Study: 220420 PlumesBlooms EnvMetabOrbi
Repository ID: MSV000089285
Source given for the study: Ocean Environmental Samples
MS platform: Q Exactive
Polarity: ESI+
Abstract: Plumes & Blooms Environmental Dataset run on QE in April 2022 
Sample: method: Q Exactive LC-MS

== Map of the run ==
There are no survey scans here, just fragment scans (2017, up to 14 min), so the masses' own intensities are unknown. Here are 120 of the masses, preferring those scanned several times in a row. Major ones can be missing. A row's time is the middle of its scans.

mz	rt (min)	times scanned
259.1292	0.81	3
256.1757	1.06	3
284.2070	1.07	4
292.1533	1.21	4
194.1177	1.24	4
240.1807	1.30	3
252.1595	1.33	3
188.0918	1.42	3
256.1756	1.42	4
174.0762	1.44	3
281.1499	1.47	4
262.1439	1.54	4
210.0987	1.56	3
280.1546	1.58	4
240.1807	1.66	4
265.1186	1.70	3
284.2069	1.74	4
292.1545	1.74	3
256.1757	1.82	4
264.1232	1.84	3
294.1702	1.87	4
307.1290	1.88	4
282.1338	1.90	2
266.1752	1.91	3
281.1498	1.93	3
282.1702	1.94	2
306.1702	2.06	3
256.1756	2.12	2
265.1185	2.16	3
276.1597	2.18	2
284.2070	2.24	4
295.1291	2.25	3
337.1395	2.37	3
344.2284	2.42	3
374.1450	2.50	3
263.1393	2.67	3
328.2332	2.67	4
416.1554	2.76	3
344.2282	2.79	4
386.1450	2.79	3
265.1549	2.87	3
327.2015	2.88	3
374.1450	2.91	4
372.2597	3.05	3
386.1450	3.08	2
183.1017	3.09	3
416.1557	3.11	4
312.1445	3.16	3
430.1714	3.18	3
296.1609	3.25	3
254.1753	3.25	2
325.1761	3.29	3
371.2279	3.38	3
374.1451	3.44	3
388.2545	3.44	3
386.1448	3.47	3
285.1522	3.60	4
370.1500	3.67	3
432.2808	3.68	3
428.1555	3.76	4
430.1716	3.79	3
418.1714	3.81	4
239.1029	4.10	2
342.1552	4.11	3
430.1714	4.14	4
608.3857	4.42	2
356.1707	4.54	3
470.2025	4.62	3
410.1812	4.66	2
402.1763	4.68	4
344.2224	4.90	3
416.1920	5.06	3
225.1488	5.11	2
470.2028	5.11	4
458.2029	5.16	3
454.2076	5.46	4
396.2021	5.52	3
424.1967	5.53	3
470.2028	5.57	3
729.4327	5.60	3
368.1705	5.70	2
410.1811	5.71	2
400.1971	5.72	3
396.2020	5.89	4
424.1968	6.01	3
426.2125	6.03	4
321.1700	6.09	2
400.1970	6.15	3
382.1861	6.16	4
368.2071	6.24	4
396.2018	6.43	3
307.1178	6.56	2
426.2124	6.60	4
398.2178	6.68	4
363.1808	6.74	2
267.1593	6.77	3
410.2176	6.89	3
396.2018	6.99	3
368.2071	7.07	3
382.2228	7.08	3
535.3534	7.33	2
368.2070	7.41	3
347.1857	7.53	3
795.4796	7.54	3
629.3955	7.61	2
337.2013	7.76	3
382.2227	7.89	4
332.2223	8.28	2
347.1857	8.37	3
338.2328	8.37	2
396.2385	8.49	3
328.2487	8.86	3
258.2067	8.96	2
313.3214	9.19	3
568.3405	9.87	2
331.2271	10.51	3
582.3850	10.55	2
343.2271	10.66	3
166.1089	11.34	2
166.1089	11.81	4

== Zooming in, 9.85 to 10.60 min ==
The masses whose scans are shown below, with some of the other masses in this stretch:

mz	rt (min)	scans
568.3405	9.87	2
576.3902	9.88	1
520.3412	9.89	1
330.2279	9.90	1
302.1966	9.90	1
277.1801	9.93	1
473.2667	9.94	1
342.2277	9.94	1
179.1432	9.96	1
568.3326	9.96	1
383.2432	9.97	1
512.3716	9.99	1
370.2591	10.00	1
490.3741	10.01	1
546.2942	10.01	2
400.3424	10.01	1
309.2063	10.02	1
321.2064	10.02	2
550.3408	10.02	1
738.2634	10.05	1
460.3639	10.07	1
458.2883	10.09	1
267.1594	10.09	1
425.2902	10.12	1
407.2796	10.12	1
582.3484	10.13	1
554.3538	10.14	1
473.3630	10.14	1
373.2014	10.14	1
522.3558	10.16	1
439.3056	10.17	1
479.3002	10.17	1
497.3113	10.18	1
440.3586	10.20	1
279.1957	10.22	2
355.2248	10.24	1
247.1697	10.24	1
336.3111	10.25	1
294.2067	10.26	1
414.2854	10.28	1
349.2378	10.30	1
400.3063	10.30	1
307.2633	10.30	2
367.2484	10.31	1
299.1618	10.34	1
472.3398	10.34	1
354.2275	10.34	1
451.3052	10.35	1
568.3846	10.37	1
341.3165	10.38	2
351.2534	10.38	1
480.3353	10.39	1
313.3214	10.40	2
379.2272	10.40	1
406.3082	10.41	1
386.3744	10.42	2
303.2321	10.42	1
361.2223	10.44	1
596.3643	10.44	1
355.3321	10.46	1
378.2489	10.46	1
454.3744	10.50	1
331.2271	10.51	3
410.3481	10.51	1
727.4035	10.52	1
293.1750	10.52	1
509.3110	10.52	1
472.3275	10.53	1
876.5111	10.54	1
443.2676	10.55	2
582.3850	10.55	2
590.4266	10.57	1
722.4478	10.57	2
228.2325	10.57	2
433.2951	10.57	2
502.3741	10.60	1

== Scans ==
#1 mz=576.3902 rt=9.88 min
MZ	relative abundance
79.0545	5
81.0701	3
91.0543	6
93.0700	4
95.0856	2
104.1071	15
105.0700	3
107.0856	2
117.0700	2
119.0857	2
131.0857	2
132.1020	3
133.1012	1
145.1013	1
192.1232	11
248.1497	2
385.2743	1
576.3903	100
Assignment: The ion is C33H54NO7+.
Peaks:
79.0545 = C6H7+
81.0701 = C6H9+
91.0543 = C7H7+
93.0700 = C7H9+
95.0856 = C7H11+
104.1071 = C5H14NO+
105.0700 = C8H9+
107.0856 = C8H11+
117.0700 = C9H9+
119.0857 = C9H11+
131.0857 = C10H11+
132.1020 = C6H14NO2+
133.1012 = C10H13+
145.1013 = C11H13+
192.1232 = C8H18NO4+
248.1497 = C11H22NO5+
385.2743 = C25H37O3+ loss of C8H17NO4
576.3903 = C33H54NO7+ (precursor)

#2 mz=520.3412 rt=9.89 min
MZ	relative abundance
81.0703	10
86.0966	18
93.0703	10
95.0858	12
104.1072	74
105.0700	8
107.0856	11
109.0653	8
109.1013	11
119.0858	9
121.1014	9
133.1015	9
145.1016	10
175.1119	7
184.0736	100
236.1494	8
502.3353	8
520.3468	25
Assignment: Level 3: LPC 18:2 | C26H50NO7P | [M+H]+. Double-bond position and branching are not determined.
Peaks:
81.0703 = C6H9+
86.0966 = C5H12N+
93.0703 = C7H9+
95.0858 = C7H11+
104.1072 = C5H14NO+
105.0700 = C8H9+
107.0856 = C8H11+
109.0653 = C7H9O+
109.1013 = C8H13+
119.0858 = C9H11+
121.1014 = C9H13+
133.1015 = C10H13+
145.1016 = C11H13+
175.1119 = C12H15O+
184.0736 = C5H15NO4P+
520.3468 = C26H51NO7P+ (precursor)

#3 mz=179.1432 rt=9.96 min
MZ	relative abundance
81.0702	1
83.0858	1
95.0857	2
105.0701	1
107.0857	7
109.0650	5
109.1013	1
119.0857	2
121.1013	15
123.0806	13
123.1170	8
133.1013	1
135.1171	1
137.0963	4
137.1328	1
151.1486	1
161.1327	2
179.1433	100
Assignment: The ion is C12H19O+.
Peaks:
81.0702 = C6H9+ loss of C6H10O
83.0858 = C6H11+ loss of C6H8O
95.0857 = C7H11+ loss of C5H8O
105.0701 = C8H9+ loss of C4H10O
107.0857 = C8H11+ loss of C4H8O
109.0650 = C7H9O+ loss of C5H10
109.1013 = C8H13+ loss of C4H6O
119.0857 = C9H11+ loss of C3H8O
121.1013 = C9H13+ loss of C3H6O
123.0806 = C8H11O+ loss of C4H8
123.1170 = C9H15+ loss of C3H4O
133.1013 = C10H13+ loss of C2H6O
135.1171 = C10H15+ loss of C2H4O
137.0963 = C9H13O+ loss of C3H6
137.1328 = C10H17+ loss of C2H2O
151.1486 = C11H19+ loss of CO
161.1327 = C12H17+ loss of H2O
179.1433 = C12H19O+ (precursor)

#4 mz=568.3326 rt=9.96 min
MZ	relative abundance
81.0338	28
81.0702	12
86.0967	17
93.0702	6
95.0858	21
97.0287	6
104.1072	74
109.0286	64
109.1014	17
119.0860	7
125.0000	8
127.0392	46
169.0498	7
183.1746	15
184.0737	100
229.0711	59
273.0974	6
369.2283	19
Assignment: Fragments with one fitting formula: 169.0498 C8H9O4+, 127.0392 C6H7O3+, 119.0860 C9H11+, 109.1014 C8H13+, 109.0286 C6H5O2+, 104.1072 C5H14NO+, 97.0287 C5H5O2+, 95.0858 C7H11+, 93.0702 C7H9+, 86.0967 C5H12N+, 81.0702 C6H9+, 81.0338 C5H5O+. Possible markers: 104.1072 (choline).

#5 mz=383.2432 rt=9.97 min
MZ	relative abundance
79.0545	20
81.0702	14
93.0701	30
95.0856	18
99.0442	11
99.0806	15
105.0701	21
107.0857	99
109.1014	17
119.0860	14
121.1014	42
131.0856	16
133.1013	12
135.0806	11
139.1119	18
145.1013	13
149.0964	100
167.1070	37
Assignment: The ion is C21H35O6+.
Peaks:
79.0545 = C6H7+
81.0702 = C6H9+
93.0701 = C7H9+
95.0856 = C7H11+
99.0442 = C5H7O2+
99.0806 = C6H11O+
105.0701 = C8H9+
107.0857 = C8H11+
109.1014 = C8H13+
119.0860 = C9H11+
121.1014 = C9H13+
131.0856 = C10H11+
133.1013 = C10H13+
135.0806 = C9H11O+
139.1119 = C9H15O+
145.1013 = C11H13+
149.0964 = C10H13O+
167.1070 = C10H15O2+

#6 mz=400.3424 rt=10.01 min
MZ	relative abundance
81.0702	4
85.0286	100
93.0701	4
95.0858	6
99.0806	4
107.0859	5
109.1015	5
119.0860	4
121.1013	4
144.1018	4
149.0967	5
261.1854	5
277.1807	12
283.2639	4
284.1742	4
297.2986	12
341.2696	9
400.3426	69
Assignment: Fragments are those of a acylcarnitine. Mass fits CAR 16:0, C23H45NO4, as [M+H]+. Branching and the place of the chain on the backbone are not determined.
Peaks:
81.0702 = C6H9+
85.0286 = C4H5O2+
95.0858 = C7H11+
99.0806 = C6H11O+
107.0859 = C8H11+
109.1015 = C8H13+
144.1018 = C7H14NO2+
149.0967 = C10H13O+
283.2639 = C18H35O2+ loss of C5H11NO2
341.2696 = C20H37O4+ loss of C3H9N
400.3426 = C23H46NO4+ (precursor)

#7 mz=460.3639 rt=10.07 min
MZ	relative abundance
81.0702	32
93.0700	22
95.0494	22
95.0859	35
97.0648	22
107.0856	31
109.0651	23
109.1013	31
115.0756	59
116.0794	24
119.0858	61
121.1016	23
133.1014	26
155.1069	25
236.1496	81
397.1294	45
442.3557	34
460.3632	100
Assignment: Level 4: C25H49NO6 | [M+H]+.
Peaks:
81.0702 = C6H9+
93.0700 = C7H9+
95.0494 = C6H7O+
95.0859 = C7H11+
97.0648 = C6H9O+
107.0856 = C8H11+
109.0651 = C7H9O+
109.1013 = C8H13+
115.0756 = C6H11O2+
119.0858 = C9H11+
121.1016 = C9H13+
133.1014 = C10H13+
155.1069 = C9H15O2+
236.1496 = C10H22NO5+
460.3632 = C25H50NO6+ (precursor)

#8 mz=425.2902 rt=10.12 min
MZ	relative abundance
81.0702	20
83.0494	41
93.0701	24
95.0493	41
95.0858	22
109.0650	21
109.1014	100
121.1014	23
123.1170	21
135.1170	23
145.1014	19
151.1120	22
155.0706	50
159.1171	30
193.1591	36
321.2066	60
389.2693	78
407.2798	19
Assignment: The ion is C24H41O6+.
Peaks:
81.0702 = C6H9+
83.0494 = C5H7O+
93.0701 = C7H9+
95.0493 = C6H7O+
95.0858 = C7H11+
109.0650 = C7H9O+
109.1014 = C8H13+
121.1014 = C9H13+
123.1170 = C9H15+
135.1170 = C10H15+
145.1014 = C11H13+
151.1120 = C10H15O+
155.0706 = C8H11O3+
159.1171 = C12H15+
193.1591 = C13H21O+
321.2066 = C19H29O4+ loss of C5H12O2
389.2693 = C24H37O4+ loss of 2 H2O
407.2798 = C24H39O5+ loss of H2O

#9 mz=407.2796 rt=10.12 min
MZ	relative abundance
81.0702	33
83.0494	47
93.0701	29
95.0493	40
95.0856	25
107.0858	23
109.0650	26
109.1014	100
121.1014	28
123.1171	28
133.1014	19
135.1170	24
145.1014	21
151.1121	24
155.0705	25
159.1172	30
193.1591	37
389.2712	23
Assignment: The ion is C24H39O5+.
Peaks:
81.0702 = C6H9+
83.0494 = C5H7O+
93.0701 = C7H9+
95.0493 = C6H7O+
95.0856 = C7H11+
107.0858 = C8H11+
109.0650 = C7H9O+
109.1014 = C8H13+
121.1014 = C9H13+
123.1171 = C9H15+
133.1014 = C10H13+
135.1170 = C10H15+
145.1014 = C11H13+
151.1121 = C10H15O+
155.0705 = C8H11O3+
159.1172 = C12H15+
193.1591 = C13H21O+

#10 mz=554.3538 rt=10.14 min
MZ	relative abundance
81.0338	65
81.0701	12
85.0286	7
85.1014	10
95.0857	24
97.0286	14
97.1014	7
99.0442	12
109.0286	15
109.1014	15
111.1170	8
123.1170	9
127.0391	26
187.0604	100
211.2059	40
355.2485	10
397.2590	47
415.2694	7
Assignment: C26H52NO11+; most likely C26H48O11 as [M+NH4]+. No structure assigned. Class: Saccharolipids.
Peaks:
81.0338 = C5H5O+
81.0701 = C6H9+
85.0286 = C4H5O2+
85.1014 = C6H13+
95.0857 = C7H11+
97.0286 = C5H5O2+
97.1014 = C7H13+
99.0442 = C5H7O2+
109.0286 = C6H5O2+
109.1014 = C8H13+
111.1170 = C8H15+
123.1170 = C9H15+
127.0391 = C6H7O3+
187.0604 = C8H11O5+
211.2059 = C14H27O+

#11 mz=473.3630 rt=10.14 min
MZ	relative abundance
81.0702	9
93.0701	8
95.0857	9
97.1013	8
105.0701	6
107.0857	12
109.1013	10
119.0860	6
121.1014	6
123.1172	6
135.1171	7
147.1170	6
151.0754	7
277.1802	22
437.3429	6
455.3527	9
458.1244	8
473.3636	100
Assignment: The ion is C30H49O4+.
Peaks:
81.0702 = C6H9+
93.0701 = C7H9+
95.0857 = C7H11+
97.1013 = C7H13+
105.0701 = C8H9+
107.0857 = C8H11+
109.1013 = C8H13+
119.0860 = C9H11+
121.1014 = C9H13+
123.1172 = C9H15+
135.1171 = C10H15+
147.1170 = C11H15+
151.0754 = C9H11O2+
277.1802 = C17H25O3+ loss of C13H24O
437.3429 = C30H45O2+ loss of 2 H2O
455.3527 = C30H47O3+ loss of H2O
473.3636 = C30H49O4+ (precursor)

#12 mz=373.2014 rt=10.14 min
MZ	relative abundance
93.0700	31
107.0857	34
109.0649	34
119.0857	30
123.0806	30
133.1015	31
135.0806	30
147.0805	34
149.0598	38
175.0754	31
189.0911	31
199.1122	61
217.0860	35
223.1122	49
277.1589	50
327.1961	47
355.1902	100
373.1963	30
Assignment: The ion is C22H29O5+.
Peaks:
93.0700 = C7H9+
107.0857 = C8H11+
109.0649 = C7H9O+
119.0857 = C9H11+
123.0806 = C8H11O+
133.1015 = C10H13+
135.0806 = C9H11O+
147.0805 = C10H11O+
149.0598 = C9H9O2+
175.0754 = C11H11O2+ loss of C11H18O3
189.0911 = C12H13O2+ loss of C10H16O3
199.1122 = C14H15O+ loss of C8H14O4
217.0860 = C13H13O3+ loss of C9H16O2
223.1122 = C16H15O+ loss of C6H14O4
277.1589 = C20H21O+
327.1961 = C21H27O3+ loss of CH2O2
355.1902 = C22H27O4+ loss of H2O

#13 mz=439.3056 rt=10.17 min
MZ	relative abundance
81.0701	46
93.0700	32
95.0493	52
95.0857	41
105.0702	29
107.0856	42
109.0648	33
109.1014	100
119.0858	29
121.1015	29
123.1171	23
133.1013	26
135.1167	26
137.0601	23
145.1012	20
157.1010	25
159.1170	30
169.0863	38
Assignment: C25H43O6+; most likely C25H42O6 as [M+H]+. No structure assigned.
Peaks:
81.0701 = C6H9+
93.0700 = C7H9+
95.0493 = C6H7O+
95.0857 = C7H11+
105.0702 = C8H9+
107.0856 = C8H11+
109.0648 = C7H9O+
109.1014 = C8H13+
119.0858 = C9H11+
121.1015 = C9H13+
123.1171 = C9H15+
133.1013 = C10H13+
135.1167 = C10H15+
137.0601 = C8H9O2+
145.1012 = C11H13+
157.1010 = C12H13+
159.1170 = C12H15+
169.0863 = C9H13O3+

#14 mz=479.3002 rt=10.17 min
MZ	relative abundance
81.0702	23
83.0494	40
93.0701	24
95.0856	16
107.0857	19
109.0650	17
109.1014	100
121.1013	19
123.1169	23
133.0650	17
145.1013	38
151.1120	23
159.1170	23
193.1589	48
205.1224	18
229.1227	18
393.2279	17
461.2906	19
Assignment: The ion is C27H43O7+.
Peaks:
81.0702 = C6H9+
83.0494 = C5H7O+
93.0701 = C7H9+
95.0856 = C7H11+
107.0857 = C8H11+
109.0650 = C7H9O+
109.1014 = C8H13+
121.1013 = C9H13+
123.1169 = C9H15+
133.0650 = C9H9O+
145.1013 = C11H13+
151.1120 = C10H15O+
159.1170 = C12H15+
193.1589 = C13H21O+
205.1224 = C13H17O2+
229.1227 = C15H17O2+
393.2279 = C22H33O6+ loss of C5H10O
461.2906 = C27H41O6+ loss of H2O

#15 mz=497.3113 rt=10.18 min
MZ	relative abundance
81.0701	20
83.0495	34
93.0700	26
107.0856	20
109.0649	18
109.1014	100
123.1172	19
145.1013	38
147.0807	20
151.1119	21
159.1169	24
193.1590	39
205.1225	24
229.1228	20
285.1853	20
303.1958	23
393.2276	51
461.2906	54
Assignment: The ion is C27H45O8+.
Peaks:
81.0701 = C6H9+
83.0495 = C5H7O+
93.0700 = C7H9+
107.0856 = C8H11+
109.0649 = C7H9O+
109.1014 = C8H13+
123.1172 = C9H15+
145.1013 = C11H13+
147.0807 = C10H11O+
151.1119 = C10H15O+
159.1169 = C12H15+
193.1590 = C13H21O+
205.1225 = C13H17O2+
229.1228 = C15H17O2+
303.1958 = C19H27O3+ loss of C8H18O5
393.2276 = C22H33O6+ loss of C5H12O2
461.2906 = C27H41O6+ loss of 2 H2O

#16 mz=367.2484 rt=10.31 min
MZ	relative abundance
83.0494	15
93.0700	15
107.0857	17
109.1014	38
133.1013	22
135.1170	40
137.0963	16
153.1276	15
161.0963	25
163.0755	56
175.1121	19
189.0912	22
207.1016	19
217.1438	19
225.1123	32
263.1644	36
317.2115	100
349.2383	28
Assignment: The ion is C21H35O5+.
Peaks:
83.0494 = C5H7O+
93.0700 = C7H9+
107.0857 = C8H11+
109.1014 = C8H13+
133.1013 = C10H13+
135.1170 = C10H15+
137.0963 = C9H13O+
153.1276 = C10H17O+
161.0963 = C11H13O+
163.0755 = C10H11O2+
175.1121 = C12H15O+ loss of C9H20O4
189.0912 = C12H13O2+
207.1016 = C12H15O3+ loss of C9H20O2
217.1438 = C11H21O4+ loss of C10H14O
225.1123 = C12H17O4+ loss of C9H18O
263.1644 = C16H23O3+ loss of C5H12O2
317.2115 = C20H29O3+
349.2383 = C21H33O4+ loss of H2O

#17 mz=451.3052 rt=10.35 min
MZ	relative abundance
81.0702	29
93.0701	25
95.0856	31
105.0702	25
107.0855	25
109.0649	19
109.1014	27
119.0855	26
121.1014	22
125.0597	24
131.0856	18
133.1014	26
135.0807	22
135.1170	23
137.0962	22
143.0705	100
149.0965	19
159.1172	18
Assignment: C26H43O6+; most likely C26H42O6 as [M+H]+. No structure assigned.
Peaks:
81.0702 = C6H9+
93.0701 = C7H9+
95.0856 = C7H11+
105.0702 = C8H9+
107.0855 = C8H11+
109.0649 = C7H9O+
109.1014 = C8H13+
119.0855 = C9H11+
121.1014 = C9H13+
125.0597 = C7H9O2+
131.0856 = C10H11+
133.1014 = C10H13+
135.0807 = C9H11O+
135.1170 = C10H15+
137.0962 = C9H13O+
143.0705 = C7H11O3+
149.0965 = C10H13O+
159.1172 = C12H15+

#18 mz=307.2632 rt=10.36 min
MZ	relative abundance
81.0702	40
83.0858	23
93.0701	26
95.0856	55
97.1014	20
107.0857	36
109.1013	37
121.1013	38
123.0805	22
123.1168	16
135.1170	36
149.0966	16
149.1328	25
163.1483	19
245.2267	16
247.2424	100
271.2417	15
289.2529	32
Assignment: The ion is C20H35O2+.
Peaks:
81.0702 = C6H9+
83.0858 = C6H11+
93.0701 = C7H9+
95.0856 = C7H11+
97.1014 = C7H13+
107.0857 = C8H11+
109.1013 = C8H13+ loss of C12H22O2
121.1013 = C9H13+ loss of C11H22O2
123.0805 = C8H11O+ loss of C12H24O
123.1168 = C9H15+ loss of C11H20O2
135.1170 = C10H15+ loss of C10H20O2
149.0966 = C10H13O+ loss of C10H22O
149.1328 = C11H17+ loss of C9H18O2
163.1483 = C12H19+ loss of C8H16O2
245.2267 = C18H29+ loss of C2H6O2
247.2424 = C18H31+ loss of C2H4O2
271.2417 = C20H31+ loss of 2 H2O
289.2529 = C20H33O+ loss of H2O

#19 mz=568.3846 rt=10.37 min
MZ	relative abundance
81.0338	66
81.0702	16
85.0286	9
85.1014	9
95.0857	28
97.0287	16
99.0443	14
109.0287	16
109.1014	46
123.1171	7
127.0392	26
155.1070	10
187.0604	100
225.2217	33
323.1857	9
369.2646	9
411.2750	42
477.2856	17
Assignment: Best ion formula, uncertain: C31H54NO8+.
Peaks:
81.0338 = C5H5O+
81.0702 = C6H9+
85.0286 = C4H5O2+
85.1014 = C6H13+
95.0857 = C7H11+
97.0287 = C5H5O2+
99.0443 = C5H7O2+
109.0287 = C6H5O2+
109.1014 = C8H13+
123.1171 = C9H15+
127.0392 = C6H7O3+
155.1070 = C9H15O2+
187.0604 = C8H11O5+
225.2217 = C15H29O+
323.1857 = C18H27O5+
369.2646 = C21H37O5+ loss of C10H17NO3
411.2750 = C23H39O6+ loss of C8H15NO2

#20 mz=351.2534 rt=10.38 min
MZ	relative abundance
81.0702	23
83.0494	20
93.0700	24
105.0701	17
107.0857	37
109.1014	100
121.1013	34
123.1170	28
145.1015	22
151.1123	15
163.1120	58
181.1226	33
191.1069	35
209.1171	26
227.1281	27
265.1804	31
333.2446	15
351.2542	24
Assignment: C21H35O4+; most likely C21H34O4 as [M+H]+. No structure assigned.
Peaks:
81.0702 = C6H9+
83.0494 = C5H7O+
93.0700 = C7H9+
105.0701 = C8H9+
107.0857 = C8H11+
109.1014 = C8H13+
121.1013 = C9H13+
123.1170 = C9H15+
145.1015 = C11H13+
151.1123 = C10H15O+
163.1120 = C11H15O+ loss of C10H20O3
181.1226 = C11H17O2+ loss of C10H18O2
191.1069 = C12H15O2+ loss of C9H20O2
209.1171 = C12H17O3+ loss of C9H18O
227.1281 = C12H19O4+ loss of C9H16
265.1804 = C16H25O3+ loss of C5H10O
351.2542 = C21H35O4+ (precursor)

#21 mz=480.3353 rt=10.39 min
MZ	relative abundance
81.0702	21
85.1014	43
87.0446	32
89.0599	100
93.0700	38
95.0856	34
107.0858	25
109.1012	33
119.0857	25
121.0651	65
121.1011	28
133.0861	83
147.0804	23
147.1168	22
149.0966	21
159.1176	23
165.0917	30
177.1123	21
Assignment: Formula candidates: C24H50NO6S+ 0.28. Fragments with one fitting formula: 165.0917 C10H13O2+, 159.1176 C12H15+, 149.0966 C10H13O+, 147.1168 C11H15+, 147.0804 C10H11O+, 133.0861 C6H13O3+, 121.1011 C9H13+, 121.0651 C8H9O+, 119.0857 C9H11+, 109.1012 C8H13+, 107.0858 C8H11+, 95.0856 C7H11+, 93.0700 C7H9+, 89.0599 C4H9O2+, 87.0446 C4H7O2+, 85.1014 C6H13+, 81.0702 C6H9+. Possible markers: 133.0861 (polyethylene glycol unit), 89.0599 (polyethylene glycol unit).

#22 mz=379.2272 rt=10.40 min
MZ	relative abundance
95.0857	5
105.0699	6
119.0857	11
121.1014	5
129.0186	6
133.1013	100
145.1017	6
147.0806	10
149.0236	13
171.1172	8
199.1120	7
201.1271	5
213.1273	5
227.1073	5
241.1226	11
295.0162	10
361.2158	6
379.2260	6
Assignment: The ion is C25H31O3+.
Peaks:
95.0857 = C7H11+
105.0699 = C8H9+
119.0857 = C9H11+
121.1014 = C9H13+
133.1013 = C10H13+
145.1017 = C11H13+
147.0806 = C10H11O+
149.0236 = C8H5O3+
171.1172 = C13H15+
199.1120 = C14H15O+ loss of C11H16O2
201.1271 = C14H17O+ loss of C11H14O2
213.1273 = C15H17O+ loss of C10H14O2
227.1073 = C15H15O2+ loss of C10H16O
241.1226 = C16H17O2+ loss of C9H14O
361.2158 = C25H29O2+ loss of H2O
379.2260 = C25H31O3+ (precursor)

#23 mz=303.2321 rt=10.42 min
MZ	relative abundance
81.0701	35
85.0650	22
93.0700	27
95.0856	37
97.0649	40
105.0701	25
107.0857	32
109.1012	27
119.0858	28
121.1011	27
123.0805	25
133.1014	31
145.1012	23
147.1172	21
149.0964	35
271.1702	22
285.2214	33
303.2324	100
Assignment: The ion is C20H31O2+.
Peaks:
81.0701 = C6H9+
85.0650 = C5H9O+
93.0700 = C7H9+
95.0856 = C7H11+
97.0649 = C6H9O+
105.0701 = C8H9+ loss of C12H22O2
107.0857 = C8H11+ loss of C12H20O2
109.1012 = C8H13+ loss of C12H18O2
119.0858 = C9H11+ loss of C11H20O2
121.1011 = C9H13+ loss of C11H18O2
123.0805 = C8H11O+ loss of C12H20O
133.1014 = C10H13+ loss of C10H18O2
145.1012 = C11H13+ loss of C9H18O2
147.1172 = C11H15+ loss of C9H16O2
149.0964 = C10H13O+ loss of C10H18O
285.2214 = C20H29O+ loss of H2O
303.2324 = C20H31O2+ (precursor)

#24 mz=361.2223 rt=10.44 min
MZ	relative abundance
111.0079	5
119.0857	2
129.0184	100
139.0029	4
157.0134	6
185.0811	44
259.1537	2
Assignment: Level 2: Tributyl citrate | C18H32O7 | [M+H]+ | CCCCOC(=O)CC(O)(CC(=O)OCCCC)C(=O)OCCCC.
Peaks:
111.0079 = C5H3O3+
129.0184 = C5H5O4+
157.0134 = C6H5O5+
185.0811 = C9H13O4+ loss of C9H20O3

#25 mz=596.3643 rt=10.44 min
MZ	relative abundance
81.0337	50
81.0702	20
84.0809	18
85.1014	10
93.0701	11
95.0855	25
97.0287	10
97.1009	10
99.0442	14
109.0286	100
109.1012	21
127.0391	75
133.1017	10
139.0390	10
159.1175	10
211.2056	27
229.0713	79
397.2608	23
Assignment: C28H54NO12+; most likely C28H50O12 as [M+NH4]+. No structure assigned.
Peaks:
81.0337 = C5H5O+
81.0702 = C6H9+
85.1014 = C6H13+
93.0701 = C7H9+
95.0855 = C7H11+
97.0287 = C5H5O2+
97.1009 = C7H13+
99.0442 = C5H7O2+
109.0286 = C6H5O2+
109.1012 = C8H13+
127.0391 = C6H7O3+
133.1017 = C10H13+
139.0390 = C7H7O3+
159.1175 = C12H15+
211.2056 = C14H27O+
229.0713 = C10H13O6+
Candidates for C28H50O12 [M+NH4]+, with the chance of each:
7% Ustilipid F3, CCCCCCCCCCCCCC(=O)OC1C(OC(C)=O)C(CO)OC(OCC(O)C(O)CO)C1OC(C)=O
3% CCCCCCCCCCCCCC(=O)OC1C(O)C(COC(C)=O)OC(OCC(O)C(O)CO)C1OC(C)=O (in silico)
90% something else

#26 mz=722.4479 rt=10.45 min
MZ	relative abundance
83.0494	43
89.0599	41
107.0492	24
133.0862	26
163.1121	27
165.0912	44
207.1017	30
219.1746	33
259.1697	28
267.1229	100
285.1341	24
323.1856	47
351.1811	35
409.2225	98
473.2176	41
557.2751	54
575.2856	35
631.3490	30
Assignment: C39H64NO11+; most likely C39H60O11 as [M+NH4]+. No structure assigned. Another ion of the same compound would help confirm this.
Peaks:
83.0494 = C5H7O+
107.0492 = C7H7O+
163.1121 = C11H15O+
165.0912 = C10H13O2+
207.1017 = C12H15O3+
219.1746 = C15H23O+
259.1697 = C17H23O2+
267.1229 = C14H19O5+
285.1341 = C14H21O6+
323.1856 = C18H27O5+
351.1811 = C19H27O6+
409.2225 = C22H33O7+

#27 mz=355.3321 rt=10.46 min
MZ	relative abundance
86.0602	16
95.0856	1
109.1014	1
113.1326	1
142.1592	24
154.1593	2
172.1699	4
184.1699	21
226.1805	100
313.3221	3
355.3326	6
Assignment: C21H43N2O2+; most likely C21H42N2O2 as [M+H]+. No structure assigned.
Peaks:
86.0602 = C4H8NO+
142.1592 = C9H20N+
172.1699 = C10H22NO+ loss of C11H21NO
184.1699 = C11H22NO+ loss of C10H21NO
226.1805 = C13H24NO2+ loss of C8H19N
355.3326 = C21H43N2O2+ (precursor)

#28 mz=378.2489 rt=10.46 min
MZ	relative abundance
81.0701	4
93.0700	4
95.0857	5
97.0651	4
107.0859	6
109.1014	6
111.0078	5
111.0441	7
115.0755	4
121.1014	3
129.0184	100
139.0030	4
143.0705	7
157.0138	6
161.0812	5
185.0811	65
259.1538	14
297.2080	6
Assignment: Elutes with scan 24, and together they fit one molecule, C18H32O7, as [M+H]+ there and [M+NH4]+ here. [M+NH4]+ of C18H32O7; best candidate, uncertain: Tributyl citrate, CCCCOC(=O)CC(O)(CC(=O)OCCCC)C(=O)OCCCC. Class: Carboxylic acids and derivatives.
Peaks:
95.0857 = C7H11+
107.0859 = C8H11+
109.1014 = C8H13+
111.0078 = C5H3O3+
111.0441 = C6H7O2+
129.0184 = C5H5O4+
143.0705 = C7H11O3+
157.0138 = C6H5O5+
161.0812 = C7H13O4+
185.0811 = C9H13O4+
259.1538 = C13H23O5+ loss of C5H13NO2
Candidates for C18H32O7 [M+NH4]+, with the chance of each:
58% Tributyl citrate, CCCCOC(=O)CC(O)(CC(=O)OCCCC)C(=O)OCCCC
10% tris(2-methylpropyl) 2-hydroxypropane-1,2,3-tricarboxylate, CC(C)COC(=O)CC(O)(CC(=O)OCC(C)C)C(=O)OCC(C)C
4% CCCCOC(=O)CC(O)(CC(=O)OCC(C)C)C(=O)OCC(C)C
28% something else

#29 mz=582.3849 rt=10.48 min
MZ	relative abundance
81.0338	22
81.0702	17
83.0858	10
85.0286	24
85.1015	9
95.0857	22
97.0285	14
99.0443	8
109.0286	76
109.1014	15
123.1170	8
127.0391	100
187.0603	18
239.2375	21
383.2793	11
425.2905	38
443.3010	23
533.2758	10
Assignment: [M+NH4]+ of C28H52O11; a weak lead is CCCCCCCCCCCCCCCC(=O)OC1C(O)C(COC(C)=O)OC(OCC(O)C(O)CO)C1O or something close to it. Class: Saccharolipids.
Peaks:
81.0338 = C5H5O+
81.0702 = C6H9+
83.0858 = C6H11+
85.0286 = C4H5O2+
85.1015 = C6H13+
95.0857 = C7H11+
97.0285 = C5H5O2+
99.0443 = C5H7O2+
109.0286 = C6H5O2+
109.1014 = C8H13+
123.1170 = C9H15+
127.0391 = C6H7O3+
187.0603 = C8H11O5+
239.2375 = C16H31O+

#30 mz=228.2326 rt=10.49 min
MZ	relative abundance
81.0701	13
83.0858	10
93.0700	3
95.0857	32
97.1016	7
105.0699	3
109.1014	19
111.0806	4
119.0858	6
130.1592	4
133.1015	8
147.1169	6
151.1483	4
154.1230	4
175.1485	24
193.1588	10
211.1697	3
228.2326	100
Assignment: C14H30NO+; most likely C14H29NO as [M+H]+. No structure assigned.
Peaks:
81.0701 = C6H9+
83.0858 = C6H11+ loss of C8H19NO
93.0700 = C7H9+
95.0857 = C7H11+
97.1016 = C7H13+ loss of C7H17NO
109.1014 = C8H13+
111.0806 = C7H11O+
130.1592 = C8H20N+ loss of C6H10O
151.1483 = C11H19+
228.2326 = C14H30NO+ (precursor)
Candidates for C14H29NO [M+H]+, with the chance of each:
27% 2-aminotetradec-3-en-1-ol, CCCCCCCCCCC=CC(N)CO
73% something else

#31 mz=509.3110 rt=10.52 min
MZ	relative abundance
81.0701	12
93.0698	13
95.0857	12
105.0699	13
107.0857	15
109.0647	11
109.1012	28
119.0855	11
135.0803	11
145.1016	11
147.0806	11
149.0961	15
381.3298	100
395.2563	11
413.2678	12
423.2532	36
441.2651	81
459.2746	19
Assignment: The ion is C28H45O8+.
Peaks:
81.0701 = C6H9+
93.0698 = C7H9+
95.0857 = C7H11+
105.0699 = C8H9+
107.0857 = C8H11+
109.0647 = C7H9O+
109.1012 = C8H13+
119.0855 = C9H11+
135.0803 = C9H11O+
145.1016 = C11H13+
147.0806 = C10H11O+
149.0961 = C10H13O+
423.2532 = C27H35O4+
441.2651 = C27H37O5+
459.2746 = C27H39O6+

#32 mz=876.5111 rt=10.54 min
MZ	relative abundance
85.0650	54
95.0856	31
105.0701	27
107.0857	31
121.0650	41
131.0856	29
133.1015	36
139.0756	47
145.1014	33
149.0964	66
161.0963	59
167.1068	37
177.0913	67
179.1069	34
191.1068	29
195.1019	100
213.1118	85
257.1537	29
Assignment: [M+NH4]+ of C47H70O14; a weak lead is CC1=CC(C)CC2(C)CCC(O2)C23CCC(C)(CC(O2)C2OC(C)(CC2=O)C2OC4(CCCC(O4)C(C)C(=O)OC4CC(C5(O)OCCC(C)C5O)OC4C=C1)CCC2O)O3 or something close to it.
Peaks:
85.0650 = C5H9O+
95.0856 = C7H11+
105.0701 = C8H9+
107.0857 = C8H11+
121.0650 = C8H9O+
131.0856 = C10H11+
133.1015 = C10H13+
139.0756 = C8H11O2+
145.1014 = C11H13+
149.0964 = C10H13O+
161.0963 = C11H13O+
167.1068 = C10H15O2+
177.0913 = C11H13O2+
179.1069 = C11H15O2+
191.1068 = C12H15O2+
195.1019 = C11H15O3+
213.1118 = C11H17O4+
257.1537 = C17H21O2+

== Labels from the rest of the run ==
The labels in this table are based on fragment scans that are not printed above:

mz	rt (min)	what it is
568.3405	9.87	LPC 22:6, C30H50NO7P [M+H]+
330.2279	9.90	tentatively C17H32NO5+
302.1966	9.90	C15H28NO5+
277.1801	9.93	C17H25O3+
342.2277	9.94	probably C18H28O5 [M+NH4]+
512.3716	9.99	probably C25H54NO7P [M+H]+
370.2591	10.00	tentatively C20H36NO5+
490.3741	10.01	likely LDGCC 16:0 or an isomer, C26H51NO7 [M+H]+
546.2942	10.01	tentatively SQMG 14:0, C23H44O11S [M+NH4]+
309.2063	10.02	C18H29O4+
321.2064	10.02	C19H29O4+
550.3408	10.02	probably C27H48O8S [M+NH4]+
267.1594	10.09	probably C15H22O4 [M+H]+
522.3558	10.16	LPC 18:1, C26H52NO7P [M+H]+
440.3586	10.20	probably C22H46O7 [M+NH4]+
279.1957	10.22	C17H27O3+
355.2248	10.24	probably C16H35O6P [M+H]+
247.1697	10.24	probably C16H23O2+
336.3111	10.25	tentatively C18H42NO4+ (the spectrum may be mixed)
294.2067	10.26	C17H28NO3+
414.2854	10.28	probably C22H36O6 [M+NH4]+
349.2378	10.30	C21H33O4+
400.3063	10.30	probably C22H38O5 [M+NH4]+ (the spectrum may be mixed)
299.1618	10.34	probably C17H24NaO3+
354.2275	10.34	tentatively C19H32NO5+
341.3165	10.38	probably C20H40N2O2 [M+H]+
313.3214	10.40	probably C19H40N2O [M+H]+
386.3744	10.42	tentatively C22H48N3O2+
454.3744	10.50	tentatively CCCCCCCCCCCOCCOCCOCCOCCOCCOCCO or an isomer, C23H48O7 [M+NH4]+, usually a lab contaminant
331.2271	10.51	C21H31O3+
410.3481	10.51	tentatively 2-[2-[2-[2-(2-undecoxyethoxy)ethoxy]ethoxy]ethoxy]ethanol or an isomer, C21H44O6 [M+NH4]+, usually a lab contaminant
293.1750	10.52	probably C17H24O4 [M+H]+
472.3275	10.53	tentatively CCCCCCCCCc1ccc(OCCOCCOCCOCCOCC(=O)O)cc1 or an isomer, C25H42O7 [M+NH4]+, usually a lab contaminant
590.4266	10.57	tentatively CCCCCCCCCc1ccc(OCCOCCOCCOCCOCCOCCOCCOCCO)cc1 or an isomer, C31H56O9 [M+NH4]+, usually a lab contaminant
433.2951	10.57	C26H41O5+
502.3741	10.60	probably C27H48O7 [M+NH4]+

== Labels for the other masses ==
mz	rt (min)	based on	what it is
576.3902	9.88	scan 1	C33H54NO7+
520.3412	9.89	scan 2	LPC 18:2, C26H50NO7P [M+H]+
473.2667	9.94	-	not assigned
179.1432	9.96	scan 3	C12H19O+
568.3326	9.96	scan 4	not assigned
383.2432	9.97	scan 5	C21H35O6+
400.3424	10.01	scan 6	CAR 16:0, C23H45NO4 [M+H]+
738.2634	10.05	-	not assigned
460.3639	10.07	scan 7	probably C25H49NO6 [M+H]+
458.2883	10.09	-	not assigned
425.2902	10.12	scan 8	C24H41O6+
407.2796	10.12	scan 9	C24H39O5+
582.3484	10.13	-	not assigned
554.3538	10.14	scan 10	probably C26H48O11 [M+NH4]+
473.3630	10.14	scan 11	C30H49O4+
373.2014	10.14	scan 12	C22H29O5+
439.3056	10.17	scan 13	probably C25H42O6 [M+H]+
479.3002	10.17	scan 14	C27H43O7+
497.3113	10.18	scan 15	C27H45O8+
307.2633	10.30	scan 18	C20H35O2+
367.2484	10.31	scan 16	C21H35O5+
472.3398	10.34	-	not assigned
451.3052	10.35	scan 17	probably C26H42O6 [M+H]+
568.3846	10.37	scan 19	tentatively C31H54NO8+
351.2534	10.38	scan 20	probably C21H34O4 [M+H]+
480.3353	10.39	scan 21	not assigned
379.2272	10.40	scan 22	C25H31O3+
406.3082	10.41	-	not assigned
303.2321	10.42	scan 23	C20H31O2+
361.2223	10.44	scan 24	putatively Tributyl citrate, C18H32O7 [M+H]+, usually a lab contaminant
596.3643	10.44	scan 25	probably C28H50O12 [M+NH4]+
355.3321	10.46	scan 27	probably C21H42N2O2 [M+H]+
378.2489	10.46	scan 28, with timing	probably [M+NH4]+ of the molecule that gives 361.2223 (putatively Tributyl citrate), usually a lab contaminant
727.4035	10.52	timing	probably [M+Na]+ of the molecule that gives 722.4478 (C39H60O11)
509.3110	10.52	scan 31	C28H45O8+
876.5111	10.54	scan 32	tentatively CC1=CC(C)CC2(C)CCC(O2)C23CCC(C)(CC(O2)C2OC(C)(CC2=O)C2OC4(CCCC(O4)C(C)C(=O)OC4CC(C5(O)OCCC(C)C5O)OC4C=C1)CCC2O)O3 or an isomer, C47H70O14 [M+NH4]+
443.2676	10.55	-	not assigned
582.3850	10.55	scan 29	tentatively CCCCCCCCCCCCCCCC(=O)OC1C(O)C(COC(C)=O)OC(OCC(O)C(O)CO)C1O or an isomer, C28H52O11 [M+NH4]+
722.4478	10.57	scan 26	probably C39H60O11 [M+NH4]+
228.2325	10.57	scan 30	probably C14H29NO [M+H]+

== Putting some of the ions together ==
- At 10.44 min, 2 masses probably come from one molecule, putatively Tributyl citrate (C18H32O7), usually a lab contaminant: 361.2223 [M+H]+ and 378.2489 [M+NH4]+.
- At 10.57 min, 2 masses probably come from one molecule, C39H60O11: 722.4478 [M+NH4]+ and 727.4035 [M+Na]+.